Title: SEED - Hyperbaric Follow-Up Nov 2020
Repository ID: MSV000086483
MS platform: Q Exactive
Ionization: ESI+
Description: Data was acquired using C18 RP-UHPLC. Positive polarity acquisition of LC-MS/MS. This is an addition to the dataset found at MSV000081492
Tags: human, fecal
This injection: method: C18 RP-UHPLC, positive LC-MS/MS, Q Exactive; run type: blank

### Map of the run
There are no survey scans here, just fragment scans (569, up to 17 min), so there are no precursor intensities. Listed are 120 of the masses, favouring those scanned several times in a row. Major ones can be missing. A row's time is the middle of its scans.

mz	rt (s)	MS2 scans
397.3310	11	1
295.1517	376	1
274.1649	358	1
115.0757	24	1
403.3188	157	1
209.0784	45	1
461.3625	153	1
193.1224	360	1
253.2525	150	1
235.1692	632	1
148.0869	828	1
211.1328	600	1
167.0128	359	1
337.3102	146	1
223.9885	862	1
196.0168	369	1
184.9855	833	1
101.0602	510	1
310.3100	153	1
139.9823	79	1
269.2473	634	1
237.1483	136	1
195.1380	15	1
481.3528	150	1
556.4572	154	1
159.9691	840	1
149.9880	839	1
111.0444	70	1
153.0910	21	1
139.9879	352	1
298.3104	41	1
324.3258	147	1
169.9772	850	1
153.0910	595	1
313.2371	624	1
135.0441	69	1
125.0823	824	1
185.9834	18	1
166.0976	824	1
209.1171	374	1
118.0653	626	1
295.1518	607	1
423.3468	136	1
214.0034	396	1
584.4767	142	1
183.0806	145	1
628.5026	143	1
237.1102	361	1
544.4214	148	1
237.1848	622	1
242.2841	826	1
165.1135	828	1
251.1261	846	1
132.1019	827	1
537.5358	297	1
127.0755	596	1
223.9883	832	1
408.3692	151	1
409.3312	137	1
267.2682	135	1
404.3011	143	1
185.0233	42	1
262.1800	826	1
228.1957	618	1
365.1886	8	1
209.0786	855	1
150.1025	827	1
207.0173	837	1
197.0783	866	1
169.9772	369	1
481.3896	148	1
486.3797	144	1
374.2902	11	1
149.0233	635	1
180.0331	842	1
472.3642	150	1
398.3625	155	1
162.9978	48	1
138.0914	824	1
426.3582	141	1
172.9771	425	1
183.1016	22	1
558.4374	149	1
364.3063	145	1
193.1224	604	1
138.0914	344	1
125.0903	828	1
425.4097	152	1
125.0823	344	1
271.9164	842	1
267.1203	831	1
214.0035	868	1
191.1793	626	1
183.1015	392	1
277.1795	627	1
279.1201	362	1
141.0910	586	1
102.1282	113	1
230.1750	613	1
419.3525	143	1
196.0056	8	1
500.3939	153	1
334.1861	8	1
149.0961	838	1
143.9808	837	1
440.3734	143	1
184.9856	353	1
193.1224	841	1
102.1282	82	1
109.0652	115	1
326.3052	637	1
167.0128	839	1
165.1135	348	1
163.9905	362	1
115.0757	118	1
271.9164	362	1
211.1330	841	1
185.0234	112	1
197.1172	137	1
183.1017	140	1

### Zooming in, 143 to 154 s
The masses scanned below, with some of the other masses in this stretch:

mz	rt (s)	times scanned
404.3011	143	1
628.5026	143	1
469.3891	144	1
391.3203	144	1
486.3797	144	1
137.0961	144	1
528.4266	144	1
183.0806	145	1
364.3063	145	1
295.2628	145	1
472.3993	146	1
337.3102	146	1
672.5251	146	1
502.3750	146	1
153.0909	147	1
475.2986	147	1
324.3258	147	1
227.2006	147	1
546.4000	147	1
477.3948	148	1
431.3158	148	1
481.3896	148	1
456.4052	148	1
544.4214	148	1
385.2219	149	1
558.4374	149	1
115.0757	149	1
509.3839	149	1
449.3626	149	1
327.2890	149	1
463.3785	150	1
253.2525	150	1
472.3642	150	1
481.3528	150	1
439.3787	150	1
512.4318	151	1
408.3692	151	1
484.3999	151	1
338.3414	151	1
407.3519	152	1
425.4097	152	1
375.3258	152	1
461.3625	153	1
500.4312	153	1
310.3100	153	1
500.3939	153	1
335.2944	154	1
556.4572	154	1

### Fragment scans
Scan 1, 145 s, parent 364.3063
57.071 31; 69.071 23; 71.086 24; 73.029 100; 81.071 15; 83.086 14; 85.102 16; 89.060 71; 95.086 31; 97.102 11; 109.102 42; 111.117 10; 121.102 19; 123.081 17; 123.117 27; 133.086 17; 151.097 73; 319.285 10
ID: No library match. No confident formula. Neutral losses: CH3NO to 319.285. Low-mass fragments fit 151.097 C6H15O4+, 133.086 C6H13O3+, 123.117 C9H15+, 121.102 C9H13+, 111.117 C8H15+, 109.102 C8H13+, 97.102 C7H13+, 95.086 C7H11+, 89.060 C4H9O2+, 85.102 C6H13+, 83.086 C6H11+, 81.071 C6H9+. Commonly read as 133.086 (polyethylene glycol unit), 89.060 (polyethylene glycol unit), though other structures fit.

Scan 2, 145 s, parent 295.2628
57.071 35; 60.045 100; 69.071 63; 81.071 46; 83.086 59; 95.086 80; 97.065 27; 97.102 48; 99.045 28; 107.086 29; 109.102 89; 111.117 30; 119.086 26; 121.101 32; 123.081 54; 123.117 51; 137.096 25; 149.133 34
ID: Ion formula C19H35O2+; adduct and structure open. Confidence 1.00. Likely class: Fatty Acyls.
Fragment ions:
- 57.071 C4H9+
- 69.071 C5H9+
- 81.071 C6H9+
- 83.086 C6H11+
- 95.086 C7H11+
- 97.065 C6H9O+
- 97.102 C7H13+
- 99.045 C5H7O2+
- 107.086 C8H11+
- 109.102 C8H13+
- 111.117 C8H15+
- 119.086 C9H11+
- 121.101 C9H13+
- 123.117 C9H15+
- 137.096 C9H13O+
- 149.133 C11H17+

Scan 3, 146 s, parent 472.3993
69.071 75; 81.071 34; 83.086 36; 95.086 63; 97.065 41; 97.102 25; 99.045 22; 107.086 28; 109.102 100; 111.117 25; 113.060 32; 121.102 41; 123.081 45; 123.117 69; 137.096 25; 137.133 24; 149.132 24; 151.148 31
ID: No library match. No confident formula. Low-mass fragments fit 151.148 C11H19+, 149.132 C11H17+, 137.133 C10H17+, 137.096 C9H13O+, 123.117 C9H15+, 121.102 C9H13+, 113.060 C6H9O2+, 111.117 C8H15+, 109.102 C8H13+, 107.086 C8H11+, 99.045 C5H7O2+, 97.102 C7H13+, 97.065 C6H9O+, 95.086 C7H11+, 83.086 C6H11+, 81.071 C6H9+.

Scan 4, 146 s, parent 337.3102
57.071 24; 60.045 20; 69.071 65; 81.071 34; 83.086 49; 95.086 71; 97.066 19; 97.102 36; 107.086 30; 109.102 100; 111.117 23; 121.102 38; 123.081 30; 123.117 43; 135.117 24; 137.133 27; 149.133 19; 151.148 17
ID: Ion formula C22H41O2+; adduct and structure open. Confidence 1.00.
Fragment ions:
- 57.071 C4H9+
- 69.071 C5H9+
- 81.071 C6H9+
- 83.086 C6H11+
- 95.086 C7H11+
- 97.066 C6H9O+
- 97.102 C7H13+
- 107.086 C8H11+
- 109.102 C8H13+
- 111.117 C8H15+
- 121.102 C9H13+
- 123.117 C9H15+
- 135.117 C10H15+
- 137.133 C10H17+
- 149.133 C11H17+
- 151.148 C11H19+

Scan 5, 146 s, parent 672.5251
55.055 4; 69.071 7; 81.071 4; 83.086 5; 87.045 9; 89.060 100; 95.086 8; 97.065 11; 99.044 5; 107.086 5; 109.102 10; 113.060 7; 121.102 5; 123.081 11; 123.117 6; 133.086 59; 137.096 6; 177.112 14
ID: Ion formula probably C34H74NO11+. Confidence 0.69.
Candidates for C34H70O11 [M+NH4]+, with the chance of each:
- CCCCCCCCCCCCCCOCCOCCOCCOCCOCCOCCOCCOCCOCCOCCO 0.22
- other 0.78
Fragment ions:
- 55.055 C4H7+
- 69.071 C5H9+
- 83.086 C6H11+
- 87.045 C4H7O2+
- 89.060 C4H9O2+
- 95.086 C7H11+
- 97.065 C6H9O+
- 99.044 C5H7O2+
- 107.086 C8H11+
- 109.102 C8H13+
- 113.060 C6H9O2+
- 121.102 C9H13+
- 123.117 C9H15+
- 133.086 C6H13O3+
- 137.096 C9H13O+
- 177.112 C8H17O4+

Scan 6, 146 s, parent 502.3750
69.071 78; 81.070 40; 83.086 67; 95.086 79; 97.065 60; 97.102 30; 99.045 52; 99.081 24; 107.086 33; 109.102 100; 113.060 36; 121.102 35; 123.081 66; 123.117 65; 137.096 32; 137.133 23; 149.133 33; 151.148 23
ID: Ion formula probably C27H52NO7+. Confidence 0.67.
Fragment ions:
- 69.071 C5H9+
- 81.070 C6H9+
- 83.086 C6H11+
- 95.086 C7H11+
- 97.065 C6H9O+
- 97.102 C7H13+
- 99.045 C5H7O2+
- 99.081 C6H11O+
- 107.086 C8H11+
- 109.102 C8H13+
- 113.060 C6H9O2+
- 121.102 C9H13+
- 123.117 C9H15+
- 137.096 C9H13O+
- 137.133 C10H17+
- 149.133 C11H17+
- 151.148 C11H19+

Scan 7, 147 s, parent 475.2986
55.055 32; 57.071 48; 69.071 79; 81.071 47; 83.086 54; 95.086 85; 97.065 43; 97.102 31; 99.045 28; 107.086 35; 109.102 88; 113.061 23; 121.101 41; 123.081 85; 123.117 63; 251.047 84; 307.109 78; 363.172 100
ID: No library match. No confident formula. Low-mass fragments fit 123.117 C9H15+, 121.101 C9H13+, 113.061 C6H9O2+, 109.102 C8H13+, 107.086 C8H11+, 97.102 C7H13+, 97.065 C6H9O+, 95.086 C7H11+, 83.086 C6H11+, 81.071 C6H9+.

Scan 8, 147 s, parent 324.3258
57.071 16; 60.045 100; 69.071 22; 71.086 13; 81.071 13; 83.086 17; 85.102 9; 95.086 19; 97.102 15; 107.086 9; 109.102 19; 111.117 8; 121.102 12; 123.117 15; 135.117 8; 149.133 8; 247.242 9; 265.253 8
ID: Ion formula probably C21H42NO+. Confidence 0.58.
Fragment ions:
- 57.071 C4H9+
- 60.045 C2H6NO+
- 69.071 C5H9+
- 71.086 C5H11+
- 81.071 C6H9+
- 83.086 C6H11+
- 85.102 C6H13+
- 95.086 C7H11+
- 97.102 C7H13+
- 107.086 C8H11+
- 109.102 C8H13+
- 111.117 C8H15+
- 121.102 C9H13+
- 123.117 C9H15+
- 135.117 C10H15+
- 149.133 C11H17+
- 247.242 C18H31+
- 265.253 C18H33O+

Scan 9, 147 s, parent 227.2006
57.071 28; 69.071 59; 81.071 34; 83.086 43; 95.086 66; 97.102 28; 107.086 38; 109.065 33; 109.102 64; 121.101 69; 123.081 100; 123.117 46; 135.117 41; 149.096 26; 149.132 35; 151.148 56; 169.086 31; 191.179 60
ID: Ion C14H27O2+, likely [M+H]+ of C14H26O2; structure open. Confidence 0.92.
Fragment ions:
- 57.071 C4H9+
- 69.071 C5H9+
- 81.071 C6H9+
- 83.086 C6H11+
- 95.086 C7H11+
- 97.102 C7H13+
- 107.086 C8H11+
- 109.065 C7H9O+
- 109.102 C8H13+
- 121.101 C9H13+
- 123.117 C9H15+
- 149.132 C11H17+
- 151.148 C11H19+
- 191.179 C14H23+

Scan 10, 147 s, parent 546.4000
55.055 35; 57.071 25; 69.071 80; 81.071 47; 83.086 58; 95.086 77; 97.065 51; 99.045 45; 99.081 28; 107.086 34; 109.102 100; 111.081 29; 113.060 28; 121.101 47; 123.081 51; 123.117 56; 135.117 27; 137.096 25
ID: Ion C29H56NO8+, likely [M+NH4]+ of C29H52O8; structure open. Confidence 0.78.
Fragment ions:
- 55.055 C4H7+
- 57.071 C4H9+
- 69.071 C5H9+
- 81.071 C6H9+
- 83.086 C6H11+
- 95.086 C7H11+
- 97.065 C6H9O+
- 99.045 C5H7O2+
- 99.081 C6H11O+
- 107.086 C8H11+
- 109.102 C8H13+
- 111.081 C7H11O+
- 113.060 C6H9O2+
- 121.101 C9H13+
- 123.117 C9H15+
- 135.117 C10H15+
- 137.096 C9H13O+

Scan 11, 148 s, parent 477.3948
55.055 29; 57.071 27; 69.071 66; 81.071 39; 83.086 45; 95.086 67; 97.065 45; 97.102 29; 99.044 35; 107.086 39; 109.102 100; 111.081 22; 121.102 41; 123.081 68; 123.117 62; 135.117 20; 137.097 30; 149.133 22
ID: Ion C30H53O4+, likely [M+H]+ of C30H52O4; structure open. Confidence 0.83.
Fragment ions:
- 55.055 C4H7+
- 57.071 C4H9+
- 69.071 C5H9+
- 81.071 C6H9+
- 83.086 C6H11+
- 95.086 C7H11+
- 97.065 C6H9O+
- 97.102 C7H13+
- 99.044 C5H7O2+
- 107.086 C8H11+
- 109.102 C8H13+
- 111.081 C7H11O+
- 121.102 C9H13+
- 123.117 C9H15+
- 135.117 C10H15+
- 137.097 C9H13O+
- 149.133 C11H17+

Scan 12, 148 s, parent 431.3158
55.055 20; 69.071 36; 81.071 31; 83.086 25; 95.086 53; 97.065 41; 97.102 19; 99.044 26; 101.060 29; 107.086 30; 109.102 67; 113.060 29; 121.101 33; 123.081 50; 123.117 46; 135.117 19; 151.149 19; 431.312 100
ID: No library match. Formula candidates: C27H43O4+ 0.89. If C27H43O4+: assigned ions: 151.149 C11H19+, 135.117 C10H15+, 123.117 C9H15+, 121.101 C9H13+, 113.060 C6H9O2+, 109.102 C8H13+, 107.086 C8H11+, 101.060 C5H9O2+, 99.044 C5H7O2+, 97.102 C7H13+, 97.065 C6H9O+, 95.086 C7H11+, 83.086 C6H11+, 81.071 C6H9+, 69.071 C5H9+, 55.055 C4H7+.

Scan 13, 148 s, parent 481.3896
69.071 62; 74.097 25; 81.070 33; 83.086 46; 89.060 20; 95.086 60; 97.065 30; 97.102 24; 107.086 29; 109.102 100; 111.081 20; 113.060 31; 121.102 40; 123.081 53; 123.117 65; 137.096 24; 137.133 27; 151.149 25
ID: Ion formula probably C29H53O5+. This ion alone may not settle the call. Confidence 0.73.
Fragment ions:
- 69.071 C5H9+
- 81.070 C6H9+
- 83.086 C6H11+
- 95.086 C7H11+
- 97.065 C6H9O+
- 97.102 C7H13+
- 107.086 C8H11+
- 109.102 C8H13+
- 111.081 C7H11O+
- 113.060 C6H9O2+
- 121.102 C9H13+
- 123.117 C9H15+
- 137.096 C9H13O+
- 137.133 C10H17+
- 151.149 C11H19+

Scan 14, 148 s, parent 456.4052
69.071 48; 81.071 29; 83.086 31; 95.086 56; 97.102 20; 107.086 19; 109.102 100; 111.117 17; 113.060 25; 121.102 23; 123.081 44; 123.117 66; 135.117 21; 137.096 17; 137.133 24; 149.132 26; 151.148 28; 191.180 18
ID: Ion formula C27H54NO4+; adduct and structure open. Confidence 0.99.
Fragment ions:
- 69.071 C5H9+
- 81.071 C6H9+
- 83.086 C6H11+
- 95.086 C7H11+
- 97.102 C7H13+
- 107.086 C8H11+
- 109.102 C8H13+
- 111.117 C8H15+
- 113.060 C6H9O2+
- 121.102 C9H13+
- 123.117 C9H15+
- 135.117 C10H15+
- 137.096 C9H13O+
- 137.133 C10H17+
- 149.132 C11H17+
- 151.148 C11H19+
- 191.180 C14H23+

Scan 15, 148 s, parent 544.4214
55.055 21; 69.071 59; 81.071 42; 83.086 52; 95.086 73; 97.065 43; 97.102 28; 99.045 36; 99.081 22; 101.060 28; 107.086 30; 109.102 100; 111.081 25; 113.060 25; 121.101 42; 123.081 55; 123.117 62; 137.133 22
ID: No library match. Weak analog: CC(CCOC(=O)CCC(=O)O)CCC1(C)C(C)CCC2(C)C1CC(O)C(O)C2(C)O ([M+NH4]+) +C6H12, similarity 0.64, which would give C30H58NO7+. Formula candidates: C30H58NO7+ 0.84. If C30H58NO7+: fragments: 137.133 C10H17+, 123.117 C9H15+, 121.101 C9H13+, 113.060 C6H9O2+, 111.081 C7H11O+, 109.102 C8H13+, 107.086 C8H11+, 101.060 C5H9O2+, 99.081 C6H11O+, 99.045 C5H7O2+, 97.102 C7H13+, 97.065 C6H9O+, 95.086 C7H11+, 83.086 C6H11+, 81.071 C6H9+, 69.071 C5H9+, 55.055 C4H7+.

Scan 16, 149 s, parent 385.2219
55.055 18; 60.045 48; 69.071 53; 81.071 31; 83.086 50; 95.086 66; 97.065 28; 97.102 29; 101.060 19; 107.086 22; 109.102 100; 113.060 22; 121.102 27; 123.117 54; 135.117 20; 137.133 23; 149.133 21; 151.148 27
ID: Ion C20H33O7+, likely [M+H]+ of C20H32O7; structure open. Confidence 0.73.
Fragment ions:
- 55.055 C4H7+
- 69.071 C5H9+
- 81.071 C6H9+
- 83.086 C6H11+
- 95.086 C7H11+
- 97.065 C6H9O+
- 97.102 C7H13+
- 101.060 C5H9O2+
- 107.086 C8H11+
- 109.102 C8H13+
- 113.060 C6H9O2+
- 121.102 C9H13+
- 123.117 C9H15+
- 135.117 C10H15+
- 137.133 C10H17+
- 149.133 C11H17+
- 151.148 C11H19+

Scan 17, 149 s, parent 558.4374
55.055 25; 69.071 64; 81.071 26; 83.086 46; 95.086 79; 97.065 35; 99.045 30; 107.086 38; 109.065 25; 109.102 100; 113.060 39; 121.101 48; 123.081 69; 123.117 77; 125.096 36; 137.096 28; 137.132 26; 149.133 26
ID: Ion formula probably C31H60NO7+. The call may need more than this one scan. Confidence 0.60.
Fragment ions:
- 55.055 C4H7+
- 69.071 C5H9+
- 81.071 C6H9+
- 83.086 C6H11+
- 95.086 C7H11+
- 97.065 C6H9O+
- 99.045 C5H7O2+
- 107.086 C8H11+
- 109.065 C7H9O+
- 109.102 C8H13+
- 113.060 C6H9O2+
- 121.101 C9H13+
- 123.117 C9H15+
- 125.096 C8H13O+
- 137.096 C9H13O+
- 137.132 C10H17+
- 149.133 C11H17+

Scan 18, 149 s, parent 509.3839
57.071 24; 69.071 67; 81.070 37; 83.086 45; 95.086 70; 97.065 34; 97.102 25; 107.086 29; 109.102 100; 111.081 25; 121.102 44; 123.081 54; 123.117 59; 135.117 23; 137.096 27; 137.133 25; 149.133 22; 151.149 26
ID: Ion formula C30H53O6+; adduct and structure open. Confidence 1.00.
Fragment ions:
- 57.071 C4H9+
- 69.071 C5H9+
- 81.070 C6H9+
- 83.086 C6H11+
- 95.086 C7H11+
- 97.065 C6H9O+
- 97.102 C7H13+
- 107.086 C8H11+
- 109.102 C8H13+
- 111.081 C7H11O+
- 121.102 C9H13+
- 123.117 C9H15+
- 135.117 C10H15+
- 137.096 C9H13O+
- 137.133 C10H17+
- 149.133 C11H17+
- 151.149 C11H19+

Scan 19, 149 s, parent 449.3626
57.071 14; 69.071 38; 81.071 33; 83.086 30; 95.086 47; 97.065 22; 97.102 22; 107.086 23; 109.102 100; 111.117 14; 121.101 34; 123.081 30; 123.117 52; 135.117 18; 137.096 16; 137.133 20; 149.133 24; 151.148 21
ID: Ion formula C28H49O4+; adduct and structure open. Possibly formed in the source. Confidence 0.96.
Fragment ions:
- 57.071 C4H9+
- 69.071 C5H9+
- 81.071 C6H9+
- 83.086 C6H11+
- 95.086 C7H11+
- 97.065 C6H9O+
- 97.102 C7H13+
- 107.086 C8H11+
- 109.102 C8H13+
- 111.117 C8H15+
- 121.101 C9H13+
- 123.117 C9H15+
- 135.117 C10H15+
- 137.096 C9H13O+
- 137.133 C10H17+
- 149.133 C11H17+
- 151.148 C11H19+

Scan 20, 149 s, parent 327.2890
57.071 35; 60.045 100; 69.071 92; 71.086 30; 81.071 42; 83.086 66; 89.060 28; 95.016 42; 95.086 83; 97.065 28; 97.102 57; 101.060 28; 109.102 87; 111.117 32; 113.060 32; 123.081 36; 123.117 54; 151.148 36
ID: Ion formula C20H39O3+; adduct and structure open. Confidence 0.99.
Fragment ions:
- 57.071 C4H9+
- 69.071 C5H9+
- 71.086 C5H11+
- 81.071 C6H9+
- 83.086 C6H11+
- 95.086 C7H11+
- 97.065 C6H9O+
- 97.102 C7H13+
- 101.060 C5H9O2+
- 109.102 C8H13+
- 111.117 C8H15+
- 113.060 C6H9O2+
- 123.117 C9H15+
- 151.148 C11H19+

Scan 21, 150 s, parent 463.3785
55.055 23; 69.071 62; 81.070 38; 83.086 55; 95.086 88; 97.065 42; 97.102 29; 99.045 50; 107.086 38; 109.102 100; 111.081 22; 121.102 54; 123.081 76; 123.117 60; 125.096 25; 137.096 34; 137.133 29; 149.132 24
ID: Ion formula probably C29H51O4+. Confidence 0.79.
Fragment ions:
- 55.055 C4H7+
- 69.071 C5H9+
- 81.070 C6H9+
- 83.086 C6H11+
- 95.086 C7H11+
- 97.065 C6H9O+
- 97.102 C7H13+
- 99.045 C5H7O2+
- 107.086 C8H11+
- 109.102 C8H13+
- 111.081 C7H11O+
- 121.102 C9H13+
- 123.117 C9H15+
- 125.096 C8H13O+
- 137.096 C9H13O+
- 137.133 C10H17+
- 149.132 C11H17+

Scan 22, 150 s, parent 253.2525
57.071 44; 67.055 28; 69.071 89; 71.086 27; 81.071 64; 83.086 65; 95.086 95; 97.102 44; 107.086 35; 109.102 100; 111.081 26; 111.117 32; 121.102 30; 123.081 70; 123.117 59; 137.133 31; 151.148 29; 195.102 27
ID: Ion C17H33O+, likely [M+H]+ of C17H32O; structure open. Confidence 0.76.
Fragment ions:
- 57.071 C4H9+
- 67.055 C5H7+
- 69.071 C5H9+
- 71.086 C5H11+
- 81.071 C6H9+
- 83.086 C6H11+
- 95.086 C7H11+
- 97.102 C7H13+
- 107.086 C8H11+
- 109.102 C8H13+
- 111.081 C7H11O+
- 111.117 C8H15+
- 121.102 C9H13+
- 123.117 C9H15+
- 137.133 C10H17+
- 151.148 C11H19+

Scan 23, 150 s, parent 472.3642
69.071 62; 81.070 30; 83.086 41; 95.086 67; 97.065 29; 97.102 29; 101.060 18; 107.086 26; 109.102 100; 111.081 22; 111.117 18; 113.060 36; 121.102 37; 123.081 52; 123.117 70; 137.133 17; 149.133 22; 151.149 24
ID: Ion C26H50NO6+, likely [M+NH4]+ of C26H46O6; structure open. Confidence 0.92.
Fragment ions:
- 69.071 C5H9+
- 81.070 C6H9+
- 83.086 C6H11+
- 95.086 C7H11+
- 97.065 C6H9O+
- 97.102 C7H13+
- 101.060 C5H9O2+
- 107.086 C8H11+
- 109.102 C8H13+
- 111.081 C7H11O+
- 111.117 C8H15+
- 113.060 C6H9O2+
- 121.102 C9H13+
- 123.117 C9H15+
- 137.133 C10H17+
- 149.133 C11H17+
- 151.149 C11H19+

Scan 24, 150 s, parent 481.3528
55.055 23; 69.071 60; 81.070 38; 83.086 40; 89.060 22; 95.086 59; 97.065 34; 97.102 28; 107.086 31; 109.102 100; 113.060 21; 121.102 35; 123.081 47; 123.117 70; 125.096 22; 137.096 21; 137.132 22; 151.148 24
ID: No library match. No confident formula. Low-mass fragments fit 151.148 C11H19+, 137.132 C10H17+, 137.096 C9H13O+, 125.096 C8H13O+, 123.117 C9H15+, 121.102 C9H13+, 113.060 C6H9O2+, 109.102 C8H13+, 107.086 C8H11+, 97.102 C7H13+, 97.065 C6H9O+, 95.086 C7H11+, 89.060 C4H9O2+, 83.086 C6H11+, 81.070 C6H9+. Commonly read as 89.060 (polyethylene glycol unit), though other structures fit.

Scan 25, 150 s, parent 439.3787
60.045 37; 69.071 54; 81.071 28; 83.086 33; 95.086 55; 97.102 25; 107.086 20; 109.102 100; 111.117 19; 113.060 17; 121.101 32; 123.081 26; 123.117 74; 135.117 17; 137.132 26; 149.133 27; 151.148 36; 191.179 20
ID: Ion C27H51O4+, likely [M+H]+ of C27H50O4; structure open. Confidence 0.81.
Fragment ions:
- 69.071 C5H9+
- 81.071 C6H9+
- 83.086 C6H11+
- 95.086 C7H11+
- 97.102 C7H13+
- 107.086 C8H11+
- 109.102 C8H13+
- 111.117 C8H15+
- 113.060 C6H9O2+
- 121.101 C9H13+
- 123.117 C9H15+
- 135.117 C10H15+
- 137.132 C10H17+
- 149.133 C11H17+
- 151.148 C11H19+
- 191.179 C14H23+

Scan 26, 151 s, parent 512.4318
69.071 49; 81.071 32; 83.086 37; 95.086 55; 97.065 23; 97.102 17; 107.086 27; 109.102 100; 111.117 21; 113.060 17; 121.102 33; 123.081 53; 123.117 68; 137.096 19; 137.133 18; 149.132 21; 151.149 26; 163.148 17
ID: Ion C30H58NO5+, likely [M+NH4]+ of C30H54O5; structure open. Confidence 0.93.
Fragment ions:
- 69.071 C5H9+
- 81.071 C6H9+
- 83.086 C6H11+
- 95.086 C7H11+
- 97.065 C6H9O+
- 97.102 C7H13+
- 107.086 C8H11+
- 109.102 C8H13+
- 111.117 C8H15+
- 113.060 C6H9O2+
- 121.102 C9H13+
- 123.117 C9H15+
- 137.096 C9H13O+
- 137.133 C10H17+
- 149.132 C11H17+
- 151.149 C11H19+
- 163.148 C12H19+

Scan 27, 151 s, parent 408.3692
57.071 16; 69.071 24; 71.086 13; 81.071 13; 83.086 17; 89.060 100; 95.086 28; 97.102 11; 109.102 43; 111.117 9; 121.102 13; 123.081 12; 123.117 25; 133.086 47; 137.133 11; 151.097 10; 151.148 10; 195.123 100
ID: Ion formula probably C22H50NO5+. The call may need more than this one scan. Confidence 0.51.
Candidates for C22H46O5 [M+NH4]+, with the chance of each:
- 2-[2-[2-(2-tetradecoxyethoxy)ethoxy]ethoxy]ethanol, CCCCCCCCCCCCCCOCCOCCOCCOCCO 0.13
- other 0.87
Fragment ions:
- 57.071 C4H9+
- 69.071 C5H9+
- 71.086 C5H11+
- 81.071 C6H9+
- 83.086 C6H11+
- 95.086 C7H11+
- 97.102 C7H13+
- 109.102 C8H13+
- 111.117 C8H15+
- 121.102 C9H13+
- 123.117 C9H15+
- 137.133 C10H17+
- 151.097 C6H15O4+
- 151.148 C11H19+
- 195.123 C8H19O5+

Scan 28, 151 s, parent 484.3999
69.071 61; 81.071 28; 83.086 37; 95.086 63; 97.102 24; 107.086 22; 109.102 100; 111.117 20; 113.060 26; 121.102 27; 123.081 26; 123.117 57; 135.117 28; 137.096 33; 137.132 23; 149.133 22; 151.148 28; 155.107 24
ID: Ion C28H54NO5+, likely [M+NH4]+ of C28H50O5; structure open. Confidence 0.96.
Fragment ions:
- 69.071 C5H9+
- 81.071 C6H9+
- 83.086 C6H11+
- 95.086 C7H11+
- 97.102 C7H13+
- 107.086 C8H11+
- 109.102 C8H13+
- 111.117 C8H15+
- 113.060 C6H9O2+
- 121.102 C9H13+
- 123.117 C9H15+
- 135.117 C10H15+
- 137.096 C9H13O+
- 137.132 C10H17+
- 149.133 C11H17+
- 151.148 C11H19+
- 155.107 C9H15O2+

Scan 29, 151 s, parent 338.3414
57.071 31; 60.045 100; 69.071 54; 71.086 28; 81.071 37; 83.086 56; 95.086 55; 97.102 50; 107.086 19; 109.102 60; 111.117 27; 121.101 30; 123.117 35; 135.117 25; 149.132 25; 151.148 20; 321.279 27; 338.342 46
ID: Ion C22H44NO+, likely [M+H]+ of C22H43NO; structure open. Confidence 0.99.
Fragment ions:
- 57.071 C4H9+
- 60.045 C2H6NO+
- 69.071 C5H9+
- 71.086 C5H11+
- 81.071 C6H9+
- 83.086 C6H11+
- 95.086 C7H11+
- 97.102 C7H13+
- 107.086 C8H11+
- 109.102 C8H13+
- 111.117 C8H15+
- 121.101 C9H13+
- 123.117 C9H15+
- 135.117 C10H15+
- 149.132 C11H17+
- 151.148 C11H19+
- 338.342 precursor

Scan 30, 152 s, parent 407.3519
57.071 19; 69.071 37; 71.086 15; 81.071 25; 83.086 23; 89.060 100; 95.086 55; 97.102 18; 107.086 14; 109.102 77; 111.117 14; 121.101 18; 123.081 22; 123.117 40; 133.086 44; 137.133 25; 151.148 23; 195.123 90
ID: Ion C26H47O3+, likely [M+H]+ of C26H46O3; structure open. Confidence 0.85.
Fragment ions:
- 57.071 C4H9+
- 69.071 C5H9+
- 71.086 C5H11+
- 81.071 C6H9+
- 83.086 C6H11+
- 95.086 C7H11+
- 97.102 C7H13+
- 107.086 C8H11+
- 109.102 C8H13+
- 111.117 C8H15+
- 121.101 C9H13+
- 123.117 C9H15+
- 137.133 C10H17+
- 151.148 C11H19+

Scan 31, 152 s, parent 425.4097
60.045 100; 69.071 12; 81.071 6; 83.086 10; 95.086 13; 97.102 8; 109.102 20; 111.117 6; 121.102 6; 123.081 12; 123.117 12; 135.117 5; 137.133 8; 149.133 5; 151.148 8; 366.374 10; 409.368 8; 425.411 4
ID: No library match. No confident formula. Low-mass fragments fit 151.148 C11H19+, 149.133 C11H17+, 137.133 C10H17+, 135.117 C10H15+, 123.117 C9H15+, 121.102 C9H13+, 111.117 C8H15+, 109.102 C8H13+, 97.102 C7H13+, 95.086 C7H11+, 83.086 C6H11+, 81.071 C6H9+.

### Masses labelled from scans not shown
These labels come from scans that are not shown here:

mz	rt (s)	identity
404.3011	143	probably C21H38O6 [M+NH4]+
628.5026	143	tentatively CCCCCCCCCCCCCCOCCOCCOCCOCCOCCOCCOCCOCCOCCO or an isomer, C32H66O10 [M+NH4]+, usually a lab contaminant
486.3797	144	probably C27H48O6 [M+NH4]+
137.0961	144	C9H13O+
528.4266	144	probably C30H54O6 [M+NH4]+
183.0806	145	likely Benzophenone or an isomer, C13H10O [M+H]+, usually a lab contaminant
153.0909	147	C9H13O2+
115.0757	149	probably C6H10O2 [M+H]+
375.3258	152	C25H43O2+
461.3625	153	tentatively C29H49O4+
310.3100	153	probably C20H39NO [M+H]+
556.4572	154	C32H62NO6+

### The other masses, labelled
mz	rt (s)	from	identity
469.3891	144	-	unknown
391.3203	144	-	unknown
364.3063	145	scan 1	unknown
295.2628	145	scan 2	C19H35O2+
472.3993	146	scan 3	unknown
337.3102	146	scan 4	C22H41O2+
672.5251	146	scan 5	tentatively C34H74NO11+
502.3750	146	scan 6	tentatively C27H52NO7+
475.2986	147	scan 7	unknown
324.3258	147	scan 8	tentatively C21H42NO+
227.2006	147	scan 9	probably C14H26O2 [M+H]+
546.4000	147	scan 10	probably C29H52O8 [M+NH4]+
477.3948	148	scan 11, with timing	probably [M+H-H2O]+ of the molecule that gives 512.4318 (C30H54O5)
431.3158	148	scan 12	unknown
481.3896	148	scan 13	tentatively C29H53O5+
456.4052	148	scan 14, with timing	probably [M+NH4]+ of the molecule that gives 439.3787 (C27H50O4)
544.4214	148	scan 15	unknown
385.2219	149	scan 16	probably C20H32O7 [M+H]+
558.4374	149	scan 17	tentatively C31H60NO7+
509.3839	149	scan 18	C30H53O6+
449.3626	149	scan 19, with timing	probably [M+H-H2O]+ of the molecule that gives 484.3999 (C28H50O5)
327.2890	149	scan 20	C20H39O3+
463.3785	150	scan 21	tentatively C29H51O4+
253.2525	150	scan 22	probably C17H32O [M+H]+
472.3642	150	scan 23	probably C26H46O6 [M+NH4]+
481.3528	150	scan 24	unknown
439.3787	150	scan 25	probably C27H50O4 [M+H]+
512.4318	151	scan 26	probably C30H54O5 [M+NH4]+
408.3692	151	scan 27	tentatively C22H50NO5+
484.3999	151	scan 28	probably C28H50O5 [M+NH4]+
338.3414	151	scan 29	probably C22H43NO [M+H]+
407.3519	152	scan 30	probably C26H46O3 [M+H]+
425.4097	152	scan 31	unknown
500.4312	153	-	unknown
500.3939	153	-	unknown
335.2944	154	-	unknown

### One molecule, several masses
- At 150 s, 2 masses probably come from one molecule, C27H50O4: 439.3787 [M+H]+ and 456.4052 [M+NH4]+.
- At 151 s, 2 masses probably come from one molecule, C30H54O5: 512.4318 [M+NH4]+ and 477.3948 [M+H-H2O]+.
- At 151 s, 2 masses probably come from one molecule, C28H50O5: 484.3999 [M+NH4]+ and 449.3626 [M+H-H2O]+.